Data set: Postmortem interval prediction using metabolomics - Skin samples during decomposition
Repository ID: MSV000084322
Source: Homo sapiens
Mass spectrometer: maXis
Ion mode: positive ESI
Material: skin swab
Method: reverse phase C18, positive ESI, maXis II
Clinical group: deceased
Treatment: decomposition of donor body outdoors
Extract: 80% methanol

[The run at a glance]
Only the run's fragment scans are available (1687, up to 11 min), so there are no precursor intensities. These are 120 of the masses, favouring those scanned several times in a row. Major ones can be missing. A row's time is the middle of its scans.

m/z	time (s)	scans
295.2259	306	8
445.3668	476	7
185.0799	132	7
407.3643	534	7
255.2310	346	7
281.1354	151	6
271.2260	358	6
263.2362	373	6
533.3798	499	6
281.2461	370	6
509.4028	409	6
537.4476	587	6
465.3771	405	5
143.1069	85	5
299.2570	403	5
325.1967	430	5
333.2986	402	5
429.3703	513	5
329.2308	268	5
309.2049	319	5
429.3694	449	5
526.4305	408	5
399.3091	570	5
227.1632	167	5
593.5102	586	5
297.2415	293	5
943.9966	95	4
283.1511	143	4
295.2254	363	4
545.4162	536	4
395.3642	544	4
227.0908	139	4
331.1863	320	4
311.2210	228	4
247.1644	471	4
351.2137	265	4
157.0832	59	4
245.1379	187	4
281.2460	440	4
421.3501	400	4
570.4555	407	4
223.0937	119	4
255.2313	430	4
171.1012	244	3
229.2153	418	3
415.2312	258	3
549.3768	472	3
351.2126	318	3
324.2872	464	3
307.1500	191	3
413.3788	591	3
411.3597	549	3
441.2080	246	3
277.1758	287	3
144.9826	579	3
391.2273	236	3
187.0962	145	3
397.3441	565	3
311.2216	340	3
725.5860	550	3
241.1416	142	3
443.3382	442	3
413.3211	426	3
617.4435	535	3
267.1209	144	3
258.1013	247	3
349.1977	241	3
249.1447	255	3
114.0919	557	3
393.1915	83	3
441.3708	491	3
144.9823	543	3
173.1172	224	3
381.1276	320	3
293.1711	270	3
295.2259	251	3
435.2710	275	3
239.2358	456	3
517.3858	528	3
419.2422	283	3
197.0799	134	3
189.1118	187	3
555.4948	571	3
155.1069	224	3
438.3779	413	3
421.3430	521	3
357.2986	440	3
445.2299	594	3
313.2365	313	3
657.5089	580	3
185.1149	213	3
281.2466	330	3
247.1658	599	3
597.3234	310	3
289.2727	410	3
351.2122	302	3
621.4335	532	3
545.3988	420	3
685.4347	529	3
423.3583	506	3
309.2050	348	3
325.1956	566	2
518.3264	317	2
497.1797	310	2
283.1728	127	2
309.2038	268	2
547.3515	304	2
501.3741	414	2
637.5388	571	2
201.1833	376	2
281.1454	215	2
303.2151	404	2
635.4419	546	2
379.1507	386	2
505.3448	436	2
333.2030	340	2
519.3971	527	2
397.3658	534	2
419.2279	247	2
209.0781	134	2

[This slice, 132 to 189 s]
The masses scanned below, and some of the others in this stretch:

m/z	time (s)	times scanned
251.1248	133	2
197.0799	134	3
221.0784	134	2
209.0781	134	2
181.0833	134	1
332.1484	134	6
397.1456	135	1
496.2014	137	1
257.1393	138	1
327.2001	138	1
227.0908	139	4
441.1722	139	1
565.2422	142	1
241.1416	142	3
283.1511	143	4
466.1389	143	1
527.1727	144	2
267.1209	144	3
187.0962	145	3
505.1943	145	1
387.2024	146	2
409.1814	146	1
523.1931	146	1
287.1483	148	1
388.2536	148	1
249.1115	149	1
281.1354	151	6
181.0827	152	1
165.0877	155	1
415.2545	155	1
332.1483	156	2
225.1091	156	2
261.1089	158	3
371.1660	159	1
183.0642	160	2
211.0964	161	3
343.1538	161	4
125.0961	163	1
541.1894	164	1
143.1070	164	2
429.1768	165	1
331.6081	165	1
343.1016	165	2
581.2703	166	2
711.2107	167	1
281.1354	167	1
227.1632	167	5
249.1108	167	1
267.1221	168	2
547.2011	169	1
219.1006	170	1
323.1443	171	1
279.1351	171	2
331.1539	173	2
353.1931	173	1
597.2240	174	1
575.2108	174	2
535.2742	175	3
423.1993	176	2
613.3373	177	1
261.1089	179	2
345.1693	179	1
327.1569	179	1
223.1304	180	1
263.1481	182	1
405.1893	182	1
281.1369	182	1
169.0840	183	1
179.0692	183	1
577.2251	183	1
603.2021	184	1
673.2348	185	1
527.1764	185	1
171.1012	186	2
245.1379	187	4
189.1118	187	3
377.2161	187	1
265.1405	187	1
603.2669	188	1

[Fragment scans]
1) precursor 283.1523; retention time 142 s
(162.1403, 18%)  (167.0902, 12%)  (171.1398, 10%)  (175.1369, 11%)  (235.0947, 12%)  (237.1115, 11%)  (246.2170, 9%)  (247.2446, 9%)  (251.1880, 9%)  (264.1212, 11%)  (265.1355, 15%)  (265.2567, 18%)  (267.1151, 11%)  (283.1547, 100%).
Ion formula probably C15H23O5+. This scan alone may not settle the call.

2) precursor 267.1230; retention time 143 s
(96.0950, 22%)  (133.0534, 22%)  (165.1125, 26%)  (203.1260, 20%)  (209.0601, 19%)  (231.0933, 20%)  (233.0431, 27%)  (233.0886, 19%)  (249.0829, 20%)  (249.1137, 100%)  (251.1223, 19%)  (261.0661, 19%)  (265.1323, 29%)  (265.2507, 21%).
Mass differences fit H2O to 249.1137. Tentative formulas, best first: C14H19O5+ 0.61; C15H15N4O+ 0.15. If right, neutral C14H18O5, [M+H]+. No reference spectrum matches.

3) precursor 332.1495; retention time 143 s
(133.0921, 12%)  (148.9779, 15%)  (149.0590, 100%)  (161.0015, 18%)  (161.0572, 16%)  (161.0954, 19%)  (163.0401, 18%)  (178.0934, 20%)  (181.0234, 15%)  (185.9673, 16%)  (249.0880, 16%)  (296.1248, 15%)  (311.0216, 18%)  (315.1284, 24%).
Composition C18H22NO5+; not identified further. This scan alone may not settle the call. Much of the strong signal is not assigned to this ion.

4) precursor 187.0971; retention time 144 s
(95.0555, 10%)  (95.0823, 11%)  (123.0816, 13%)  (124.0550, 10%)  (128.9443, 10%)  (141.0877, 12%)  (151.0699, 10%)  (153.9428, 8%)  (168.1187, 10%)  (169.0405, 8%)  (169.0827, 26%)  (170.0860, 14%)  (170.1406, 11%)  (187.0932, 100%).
Mass differences fit CH2O2 + H2O to 123.0816. No confident formula. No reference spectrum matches.

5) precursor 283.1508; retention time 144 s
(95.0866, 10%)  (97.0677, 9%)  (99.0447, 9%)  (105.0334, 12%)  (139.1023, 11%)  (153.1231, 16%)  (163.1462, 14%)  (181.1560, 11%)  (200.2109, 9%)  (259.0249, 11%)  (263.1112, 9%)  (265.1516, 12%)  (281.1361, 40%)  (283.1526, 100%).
Ion formula probably C15H23O5+. This scan alone may not settle the call.

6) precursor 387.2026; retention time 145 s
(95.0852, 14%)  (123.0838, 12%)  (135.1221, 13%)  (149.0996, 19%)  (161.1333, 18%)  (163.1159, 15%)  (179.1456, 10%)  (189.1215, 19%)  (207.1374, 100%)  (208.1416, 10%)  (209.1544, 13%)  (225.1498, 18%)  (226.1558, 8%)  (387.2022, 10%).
Ion formula probably C19H31O8+. Class: Fatty Acyls.
Annotated peaks: 387.2022: C19H31O8+ precursor; 225.1498: C13H21O3+; 209.1544: C13H21O2+; 207.1374: C13H19O2+; 161.1333: C12H17+; 95.0852: C7H11+

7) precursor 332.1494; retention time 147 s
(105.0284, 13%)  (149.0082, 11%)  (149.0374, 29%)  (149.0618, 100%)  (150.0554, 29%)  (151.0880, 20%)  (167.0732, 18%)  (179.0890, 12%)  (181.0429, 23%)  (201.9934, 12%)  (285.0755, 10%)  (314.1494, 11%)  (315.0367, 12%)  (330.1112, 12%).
Ion formula probably C18H22NO5+. This scan alone may not settle the call. Much of the strong signal is not assigned to this ion.

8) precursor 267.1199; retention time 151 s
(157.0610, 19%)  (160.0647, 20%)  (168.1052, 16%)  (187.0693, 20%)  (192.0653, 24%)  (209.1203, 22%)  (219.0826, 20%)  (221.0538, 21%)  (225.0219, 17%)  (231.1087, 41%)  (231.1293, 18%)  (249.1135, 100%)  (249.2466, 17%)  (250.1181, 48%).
Ion formula probably C14H19O5+. This scan alone may not settle the call.

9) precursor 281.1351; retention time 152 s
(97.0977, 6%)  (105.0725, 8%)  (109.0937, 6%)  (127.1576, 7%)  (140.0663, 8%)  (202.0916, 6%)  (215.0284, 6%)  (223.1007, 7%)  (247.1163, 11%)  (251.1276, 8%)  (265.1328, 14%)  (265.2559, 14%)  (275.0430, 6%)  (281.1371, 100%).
Mass differences fit CH2O to 251.1276. No confident formula. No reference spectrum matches.

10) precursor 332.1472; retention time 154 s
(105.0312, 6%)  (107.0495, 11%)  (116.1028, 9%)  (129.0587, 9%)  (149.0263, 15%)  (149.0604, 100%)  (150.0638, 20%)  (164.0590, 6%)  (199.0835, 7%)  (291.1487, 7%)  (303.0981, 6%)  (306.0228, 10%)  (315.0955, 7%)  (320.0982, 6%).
[M+NH4]+ of C18H18O5, probably Diethylene glycol dibenzoate, O=C(OCCOCCOC(=O)c1ccccc1)c1ccccc1. This scan alone may not settle the call.
Candidates for C18H18O5 [M+NH4]+, with the chance of each: Diethylene glycol dibenzoate, O=C(OCCOCCOC(=O)c1ccccc1)c1ccccc1: 0.73; not listed: 0.27
Annotated peaks: 149.0604: C9H9O2+ (piece *CCOC(=O)c1ccccc1); 107.0495: C7H7O+ (piece *C(=O)c1ccccc1)

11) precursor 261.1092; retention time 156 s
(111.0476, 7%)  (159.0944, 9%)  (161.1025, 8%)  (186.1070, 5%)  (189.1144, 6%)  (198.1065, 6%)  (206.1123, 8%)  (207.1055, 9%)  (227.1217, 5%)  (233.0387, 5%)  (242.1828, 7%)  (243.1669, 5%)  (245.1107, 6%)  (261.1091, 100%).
Ion formula probably C13H18NaO4+. Another ion of the same compound would help confirm this.

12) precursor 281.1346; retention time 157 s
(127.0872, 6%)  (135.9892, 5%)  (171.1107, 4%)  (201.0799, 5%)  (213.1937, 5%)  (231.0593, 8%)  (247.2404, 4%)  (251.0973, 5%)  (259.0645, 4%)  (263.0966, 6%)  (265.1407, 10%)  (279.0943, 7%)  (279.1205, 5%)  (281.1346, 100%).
Ion formula probably C13H22NaO5+. Another ion of the same compound would help confirm this.

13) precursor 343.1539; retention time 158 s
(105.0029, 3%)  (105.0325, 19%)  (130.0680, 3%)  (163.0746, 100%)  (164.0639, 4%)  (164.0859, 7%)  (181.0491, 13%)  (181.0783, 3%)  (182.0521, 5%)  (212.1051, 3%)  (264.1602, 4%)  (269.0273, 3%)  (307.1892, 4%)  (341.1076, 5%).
[M+H]+ of C20H22O5; best candidate, uncertain: Di(propylene glycol) dibenzoate, CC(COCC(C)OC(=O)c1ccccc1)OC(=O)c1ccccc1.
Candidates for C20H22O5 [M+H]+, with the chance of each: Di(propylene glycol) dibenzoate, CC(COCC(C)OC(=O)c1ccccc1)OC(=O)c1ccccc1: 0.60; 2-(2-benzoyloxypropoxy)propyl benzoate, CC(COC(=O)c1ccccc1)OCC(C)OC(=O)c1ccccc1: 0.08; 3-(3-benzoyloxypropoxy)propyl benzoate, O=C(OCCCOCCCOC(=O)c1ccccc1)c1ccccc1: 0.07; not listed: 0.25
Annotated peaks: 181.0491: C9H9O4+; 163.0746: C10H11O2+; 105.0325: C7H5O+

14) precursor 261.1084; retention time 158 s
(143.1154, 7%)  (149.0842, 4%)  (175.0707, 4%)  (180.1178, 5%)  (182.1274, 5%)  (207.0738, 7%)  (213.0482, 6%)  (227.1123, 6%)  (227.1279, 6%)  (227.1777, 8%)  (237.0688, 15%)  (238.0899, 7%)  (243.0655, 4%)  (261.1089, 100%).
Ion formula probably C13H18NaO4+. Another ion of the same compound would help confirm this.

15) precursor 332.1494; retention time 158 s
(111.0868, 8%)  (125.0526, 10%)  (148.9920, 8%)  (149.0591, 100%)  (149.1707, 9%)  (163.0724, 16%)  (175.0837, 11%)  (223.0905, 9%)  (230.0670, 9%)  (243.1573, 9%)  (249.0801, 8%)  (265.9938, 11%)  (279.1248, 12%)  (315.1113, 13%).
Ion formula probably C18H22NO5+.
Candidates for C18H18O5 [M+NH4]+, with the chance of each: Diethylene glycol dibenzoate, O=C(OCCOCCOC(=O)c1ccccc1)c1ccccc1: 0.15; not listed: 0.85
Annotated peaks: 279.1248: C15H19O5+; 149.0591: C9H9O2+

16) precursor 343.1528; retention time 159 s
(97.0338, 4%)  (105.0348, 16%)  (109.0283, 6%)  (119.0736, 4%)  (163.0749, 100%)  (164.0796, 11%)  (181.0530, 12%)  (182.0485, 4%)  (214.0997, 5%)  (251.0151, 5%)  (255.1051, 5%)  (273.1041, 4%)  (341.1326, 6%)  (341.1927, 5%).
[M+H]+ of C20H22O5; best candidate, uncertain: Di(propylene glycol) dibenzoate, CC(COCC(C)OC(=O)c1ccccc1)OC(=O)c1ccccc1.
Candidates for C20H22O5 [M+H]+, with the chance of each: Di(propylene glycol) dibenzoate, CC(COCC(C)OC(=O)c1ccccc1)OC(=O)c1ccccc1: 0.60; 3-(3-benzoyloxypropoxy)propyl benzoate, O=C(OCCCOCCCOC(=O)c1ccccc1)c1ccccc1: 0.06; 2-(2-benzoyloxypropoxy)propyl benzoate, CC(COC(=O)c1ccccc1)OCC(C)OC(=O)c1ccccc1: 0.06; not listed: 0.28
Annotated peaks: 163.0749: C10H11O2+; 109.0283: C6H5O2+; 105.0348: C7H5O+

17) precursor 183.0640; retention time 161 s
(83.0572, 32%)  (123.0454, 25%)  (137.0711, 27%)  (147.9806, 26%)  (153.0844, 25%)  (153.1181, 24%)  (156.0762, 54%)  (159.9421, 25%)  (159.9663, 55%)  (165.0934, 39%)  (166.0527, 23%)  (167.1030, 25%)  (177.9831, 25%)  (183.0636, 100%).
Composition C9H11O4+; not identified further. This scan alone may not settle the call. Much of the strong signal is not assigned to this ion.

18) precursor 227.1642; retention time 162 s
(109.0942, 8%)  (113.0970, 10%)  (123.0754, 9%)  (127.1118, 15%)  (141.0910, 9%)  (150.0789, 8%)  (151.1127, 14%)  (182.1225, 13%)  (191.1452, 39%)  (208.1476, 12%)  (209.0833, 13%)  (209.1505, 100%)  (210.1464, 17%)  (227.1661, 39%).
Ion formula probably C13H23O3+.

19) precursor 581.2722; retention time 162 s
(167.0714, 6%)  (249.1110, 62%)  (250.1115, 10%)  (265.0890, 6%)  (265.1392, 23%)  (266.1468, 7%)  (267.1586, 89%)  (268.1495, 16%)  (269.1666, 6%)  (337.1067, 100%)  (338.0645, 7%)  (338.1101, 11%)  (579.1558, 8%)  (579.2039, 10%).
Ion formula probably C31H42NaO9+. This scan alone may not settle the call.
Annotated peaks: 265.1392: C13H22NaO4+; 167.0714: C9H11O3+

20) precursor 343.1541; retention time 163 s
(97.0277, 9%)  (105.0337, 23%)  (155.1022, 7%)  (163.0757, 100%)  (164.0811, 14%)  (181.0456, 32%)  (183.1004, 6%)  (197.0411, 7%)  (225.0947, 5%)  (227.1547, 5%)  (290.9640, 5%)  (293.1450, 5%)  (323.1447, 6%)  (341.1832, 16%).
[M+H]+ of C20H22O5; best candidate, uncertain: Di(propylene glycol) dibenzoate, CC(COCC(C)OC(=O)c1ccccc1)OC(=O)c1ccccc1.
Candidates for C20H22O5 [M+H]+, with the chance of each: Di(propylene glycol) dibenzoate, CC(COCC(C)OC(=O)c1ccccc1)OC(=O)c1ccccc1: 0.60; 2-(2-benzoyloxypropoxy)propyl benzoate, CC(COC(=O)c1ccccc1)OCC(C)OC(=O)c1ccccc1: 0.07; 3-(3-benzoyloxypropoxy)propyl benzoate, O=C(OCCCOCCCOC(=O)c1ccccc1)c1ccccc1: 0.06; not listed: 0.27
Annotated peaks: 183.1004: C10H15O3+; 163.0757: C10H11O2+; 105.0337: C7H5O+; 97.0277: C5H5O2+

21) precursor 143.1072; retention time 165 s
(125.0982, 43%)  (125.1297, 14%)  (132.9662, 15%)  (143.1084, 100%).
Ion formula probably C8H15O2+.

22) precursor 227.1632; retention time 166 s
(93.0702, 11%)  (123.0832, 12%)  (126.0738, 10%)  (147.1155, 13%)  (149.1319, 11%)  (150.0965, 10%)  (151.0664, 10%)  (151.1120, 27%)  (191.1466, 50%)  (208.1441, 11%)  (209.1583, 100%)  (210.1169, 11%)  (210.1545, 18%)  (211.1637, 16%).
Ion formula probably C13H23O3+. Much of the strong signal is not assigned to this ion.

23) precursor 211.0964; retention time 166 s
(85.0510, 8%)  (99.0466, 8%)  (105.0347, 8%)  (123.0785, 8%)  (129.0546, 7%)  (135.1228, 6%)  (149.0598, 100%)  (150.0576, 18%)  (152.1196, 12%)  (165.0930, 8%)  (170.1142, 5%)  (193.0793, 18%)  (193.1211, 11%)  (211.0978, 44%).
[M+H]+ of C11H14O4; best candidate, uncertain: 2-(2-Hydroxyethoxy)ethyl benzoate, O=C(OCCOCCO)c1ccccc1.
Candidates for C11H14O4 [M+H]+, with the chance of each: 2-(2-Hydroxyethoxy)ethyl benzoate, O=C(OCCOCCO)c1ccccc1: 0.68; not listed: 0.32
Annotated peaks: 211.0978: C11H15O4+ precursor; 149.0598: C9H9O2+; 129.0546: C6H9O3+; 105.0347: C7H5O+

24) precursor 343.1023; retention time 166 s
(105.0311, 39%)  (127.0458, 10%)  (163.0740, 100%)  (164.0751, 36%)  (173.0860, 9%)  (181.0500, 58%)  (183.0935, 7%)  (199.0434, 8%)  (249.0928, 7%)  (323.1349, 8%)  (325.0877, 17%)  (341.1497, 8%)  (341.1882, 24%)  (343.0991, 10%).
Ion C15H19O9+, likely [M+H-H2O]+ of C15H20O10; structure open. This scan alone may not settle the call.
Candidates for C15H20O10 [M+H-H2O]+, with the chance of each: COc1cc(C(=O)OCC2OC(O)C(O)C(O)C2O)cc(OC)c1O: 0.42; Benzoic acid + 1O, 2MeO, O-Hex, COc1cc(C(=O)OC2OC(CO)C(O)C(O)C2O)cc(OC)c1O: 0.08; COc1cc(C(=O)OC2C(O)OC(CO)C(O)C2O)cc(OC)c1O: 0.04; COc1cc(C(=O)OCC(O)C(O)C(O)C(O)C=O)cc(OC)c1O (in silico): 0.03; not listed: 0.43
Annotated peaks: 343.0991: C15H19O9+ precursor; 199.0434: C5H11O8+; 181.0500: C9H9O4+; 163.0740: C10H11O2+

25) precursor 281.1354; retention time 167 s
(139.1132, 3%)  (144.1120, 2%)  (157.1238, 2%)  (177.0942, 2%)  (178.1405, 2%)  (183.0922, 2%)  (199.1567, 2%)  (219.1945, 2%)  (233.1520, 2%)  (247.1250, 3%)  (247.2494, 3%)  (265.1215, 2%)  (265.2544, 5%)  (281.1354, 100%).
Small ions: 157.1238 C9H17O2+, 139.1132 C9H15O+. No confident formula. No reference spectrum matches.

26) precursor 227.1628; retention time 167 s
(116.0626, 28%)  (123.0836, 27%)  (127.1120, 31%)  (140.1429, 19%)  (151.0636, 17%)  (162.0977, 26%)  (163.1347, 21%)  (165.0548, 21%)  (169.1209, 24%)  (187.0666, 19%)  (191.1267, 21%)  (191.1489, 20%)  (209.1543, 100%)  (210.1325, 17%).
Ion formula probably C13H23O3+.

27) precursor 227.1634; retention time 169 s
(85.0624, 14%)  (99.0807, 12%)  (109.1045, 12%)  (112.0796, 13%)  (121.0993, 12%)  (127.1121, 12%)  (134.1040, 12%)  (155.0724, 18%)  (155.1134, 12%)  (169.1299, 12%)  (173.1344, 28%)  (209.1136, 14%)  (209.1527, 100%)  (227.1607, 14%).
Ion formula probably C13H23O3+.

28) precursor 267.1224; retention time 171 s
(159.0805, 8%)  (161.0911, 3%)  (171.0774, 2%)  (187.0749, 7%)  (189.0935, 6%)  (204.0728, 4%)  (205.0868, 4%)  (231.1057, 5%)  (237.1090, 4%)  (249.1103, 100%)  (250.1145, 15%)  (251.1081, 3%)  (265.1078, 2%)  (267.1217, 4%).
Ion formula probably C15H15N4O+. This scan alone may not settle the call.

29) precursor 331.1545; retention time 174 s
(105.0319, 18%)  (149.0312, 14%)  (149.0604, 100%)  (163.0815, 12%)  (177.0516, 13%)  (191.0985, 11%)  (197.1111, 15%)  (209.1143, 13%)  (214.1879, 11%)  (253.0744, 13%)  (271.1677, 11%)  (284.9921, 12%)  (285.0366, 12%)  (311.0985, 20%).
Composition C19H23O5+; not identified further. This scan alone may not settle the call. Much of the strong signal is not assigned to this ion.

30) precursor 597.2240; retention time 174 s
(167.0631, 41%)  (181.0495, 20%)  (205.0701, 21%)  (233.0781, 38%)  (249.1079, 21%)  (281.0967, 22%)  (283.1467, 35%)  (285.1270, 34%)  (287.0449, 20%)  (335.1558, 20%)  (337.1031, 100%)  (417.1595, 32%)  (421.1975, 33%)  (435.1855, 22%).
Mass differences fit C6H8O6 to 421.1975, C6H12O6 to 417.1595. No confident formula. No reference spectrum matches.

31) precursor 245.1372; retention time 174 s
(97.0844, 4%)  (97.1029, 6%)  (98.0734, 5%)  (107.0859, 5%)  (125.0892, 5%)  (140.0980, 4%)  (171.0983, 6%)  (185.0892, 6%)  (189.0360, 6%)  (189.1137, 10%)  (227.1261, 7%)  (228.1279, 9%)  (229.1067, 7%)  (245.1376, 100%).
Ion formula probably C12H21O5+. This scan alone may not settle the call.

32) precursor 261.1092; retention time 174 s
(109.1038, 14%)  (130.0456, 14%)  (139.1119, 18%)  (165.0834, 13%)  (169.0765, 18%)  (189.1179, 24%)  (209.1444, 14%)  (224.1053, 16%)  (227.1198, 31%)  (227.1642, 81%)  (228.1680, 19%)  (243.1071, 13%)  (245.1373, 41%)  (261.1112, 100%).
No confident formula. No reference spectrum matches.

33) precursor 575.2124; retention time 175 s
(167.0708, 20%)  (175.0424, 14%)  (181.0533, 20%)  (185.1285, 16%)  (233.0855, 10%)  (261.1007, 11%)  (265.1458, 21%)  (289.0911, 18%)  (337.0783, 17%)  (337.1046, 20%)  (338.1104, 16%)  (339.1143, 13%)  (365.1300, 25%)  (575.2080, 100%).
Ion formula probably C27H36NaO12+. This scan alone may not settle the call.
Annotated peaks: 575.2080: C27H36NaO12+ precursor; 337.1046: C18H18NaO5+; 337.0783: C12H17O11+; 265.1458: C15H21O4+; 167.0708: C9H11O3+

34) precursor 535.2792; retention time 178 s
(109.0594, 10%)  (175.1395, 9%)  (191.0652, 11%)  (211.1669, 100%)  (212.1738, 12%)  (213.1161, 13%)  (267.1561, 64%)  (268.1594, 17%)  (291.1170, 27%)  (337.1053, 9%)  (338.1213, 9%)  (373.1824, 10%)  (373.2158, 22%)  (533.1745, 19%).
Ion formula probably C25H43O12+. This scan alone may not settle the call. Much of the strong signal is not assigned to this ion.

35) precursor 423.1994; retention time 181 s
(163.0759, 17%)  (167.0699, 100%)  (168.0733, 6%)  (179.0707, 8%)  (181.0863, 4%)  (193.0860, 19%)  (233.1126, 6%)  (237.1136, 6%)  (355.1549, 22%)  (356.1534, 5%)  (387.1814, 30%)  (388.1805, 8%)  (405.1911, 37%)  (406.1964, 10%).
[M+H]+ of C22H30O8; best candidate, uncertain: 5,5'-Dimethoxysecoisolariciresinol, COc1cc(CC(CO)C(CO)Cc2cc(OC)c(O)c(OC)c2)cc(OC)c1O. Class: Dibenzylbutane lignans.
Candidates for C22H30O8 [M+H]+, with the chance of each: 5,5'-Dimethoxysecoisolariciresinol, COc1cc(CC(CO)C(CO)Cc2cc(OC)c(O)c(OC)c2)cc(OC)c1O: 0.57; not listed: 0.43
Annotated peaks: 405.1911: C22H29O7+; 387.1814: C22H27O6+; 355.1549: C21H23O5+; 237.1136: C13H17O4+; 193.0860: C11H13O3+; 181.0863: C10H13O3+; 179.0707: C10H11O3+; 167.0699: C9H11O3+; 163.0759: C10H11O2+

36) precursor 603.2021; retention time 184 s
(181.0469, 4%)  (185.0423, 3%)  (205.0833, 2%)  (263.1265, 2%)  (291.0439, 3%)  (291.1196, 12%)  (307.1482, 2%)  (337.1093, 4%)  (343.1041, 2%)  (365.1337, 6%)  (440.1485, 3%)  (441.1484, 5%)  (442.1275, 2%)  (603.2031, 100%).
Ion formula probably C28H36NaO13+.
Annotated peaks: 603.2031: C28H36NaO13+ precursor; 441.1484: C22H26NaO8+; 365.1337: C20H22NaO5+; 343.1041: C15H19O9+; 205.0833: C10H14NaO3+; 185.0423: C6H10NaO5+; 181.0469: C7H10NaO4+

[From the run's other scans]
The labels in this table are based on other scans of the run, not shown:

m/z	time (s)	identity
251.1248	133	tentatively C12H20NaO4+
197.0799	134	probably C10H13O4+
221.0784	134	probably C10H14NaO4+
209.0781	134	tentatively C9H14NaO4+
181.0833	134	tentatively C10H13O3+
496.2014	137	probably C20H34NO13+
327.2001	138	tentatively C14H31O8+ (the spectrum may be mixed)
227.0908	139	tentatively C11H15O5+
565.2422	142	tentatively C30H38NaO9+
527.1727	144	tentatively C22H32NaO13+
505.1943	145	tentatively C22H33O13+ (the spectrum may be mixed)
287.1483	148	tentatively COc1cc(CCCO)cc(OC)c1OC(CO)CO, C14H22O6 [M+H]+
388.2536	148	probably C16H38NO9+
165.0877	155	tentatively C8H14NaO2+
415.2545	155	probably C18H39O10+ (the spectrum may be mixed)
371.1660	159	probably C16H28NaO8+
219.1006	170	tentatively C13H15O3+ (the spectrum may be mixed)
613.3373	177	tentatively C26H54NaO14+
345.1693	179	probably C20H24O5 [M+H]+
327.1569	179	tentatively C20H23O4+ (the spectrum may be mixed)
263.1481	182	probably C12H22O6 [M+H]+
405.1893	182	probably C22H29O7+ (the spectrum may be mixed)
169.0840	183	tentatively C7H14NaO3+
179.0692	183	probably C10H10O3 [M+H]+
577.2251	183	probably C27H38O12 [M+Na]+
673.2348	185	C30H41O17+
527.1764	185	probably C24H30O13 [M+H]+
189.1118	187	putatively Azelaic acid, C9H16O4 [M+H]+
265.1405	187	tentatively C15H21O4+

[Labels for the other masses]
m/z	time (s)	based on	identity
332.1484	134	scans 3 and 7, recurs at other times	probably C18H22NO5+ (the spectrum may be mixed) (perhaps background, or a peak's tail)
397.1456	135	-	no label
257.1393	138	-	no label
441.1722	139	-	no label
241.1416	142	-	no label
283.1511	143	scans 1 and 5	tentatively C15H23O5+
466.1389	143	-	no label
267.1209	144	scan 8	tentatively C14H19O5+
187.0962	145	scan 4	no label
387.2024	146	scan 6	tentatively C19H31O8+
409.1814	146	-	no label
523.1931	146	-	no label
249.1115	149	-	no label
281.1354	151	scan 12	tentatively C13H22NaO5+
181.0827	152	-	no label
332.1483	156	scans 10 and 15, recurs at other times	likely Diethylene glycol dibenzoate, C18H18O5 [M+NH4]+, usually a lab contaminant (perhaps background, or a peak's tail)
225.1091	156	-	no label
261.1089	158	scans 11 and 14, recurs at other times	tentatively C13H18NaO4+ (perhaps background, or a peak's tail)
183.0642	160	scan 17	probably C9H11O4+ (the spectrum may be mixed)
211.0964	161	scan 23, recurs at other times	tentatively 2-(2-Hydroxyethoxy)ethyl benzoate, C11H14O4 [M+H]+, usually a lab contaminant (perhaps background, or a peak's tail)
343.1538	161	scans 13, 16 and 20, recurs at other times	tentatively Di(propylene glycol) dibenzoate, C20H22O5 [M+H]+, usually a lab contaminant (perhaps background, or a peak's tail)
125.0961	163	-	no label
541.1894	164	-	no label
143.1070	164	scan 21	tentatively C8H15O2+
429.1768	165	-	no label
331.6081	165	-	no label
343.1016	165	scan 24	probably C15H20O10 [M+H-H2O]+
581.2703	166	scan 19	tentatively C31H42NaO9+
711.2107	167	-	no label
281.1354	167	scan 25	no label
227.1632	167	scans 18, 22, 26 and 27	tentatively C13H23O3+
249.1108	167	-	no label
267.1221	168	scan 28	tentatively C15H15N4O+
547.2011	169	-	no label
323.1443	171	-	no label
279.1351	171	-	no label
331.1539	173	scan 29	probably C19H23O5+ (the spectrum may be mixed)
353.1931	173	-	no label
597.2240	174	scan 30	no label
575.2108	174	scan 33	tentatively C27H36NaO12+
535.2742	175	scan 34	tentatively C25H43O12+ (the spectrum may be mixed)
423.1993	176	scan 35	tentatively 5,5'-Dimethoxysecoisolariciresinol, C22H30O8 [M+H]+
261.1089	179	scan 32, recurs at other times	no label (perhaps background, or a peak's tail)
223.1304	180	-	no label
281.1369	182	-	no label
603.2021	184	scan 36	tentatively C28H36NaO13+
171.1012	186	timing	probably [M+H-H2O]+ of the molecule that gives 189.1118 (putatively Azelaic acid)
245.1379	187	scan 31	tentatively C12H21O5+
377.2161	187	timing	probably [2M+H]+ of the molecule that gives 189.1118 (putatively Azelaic acid)
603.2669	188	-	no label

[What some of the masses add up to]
- At 187 s, 3 masses probably come from one molecule, putatively Azelaic acid (C9H16O4): 189.1118 [M+H]+, 171.1012 [M+H-H2O]+ and 377.2161 [2M+H]+.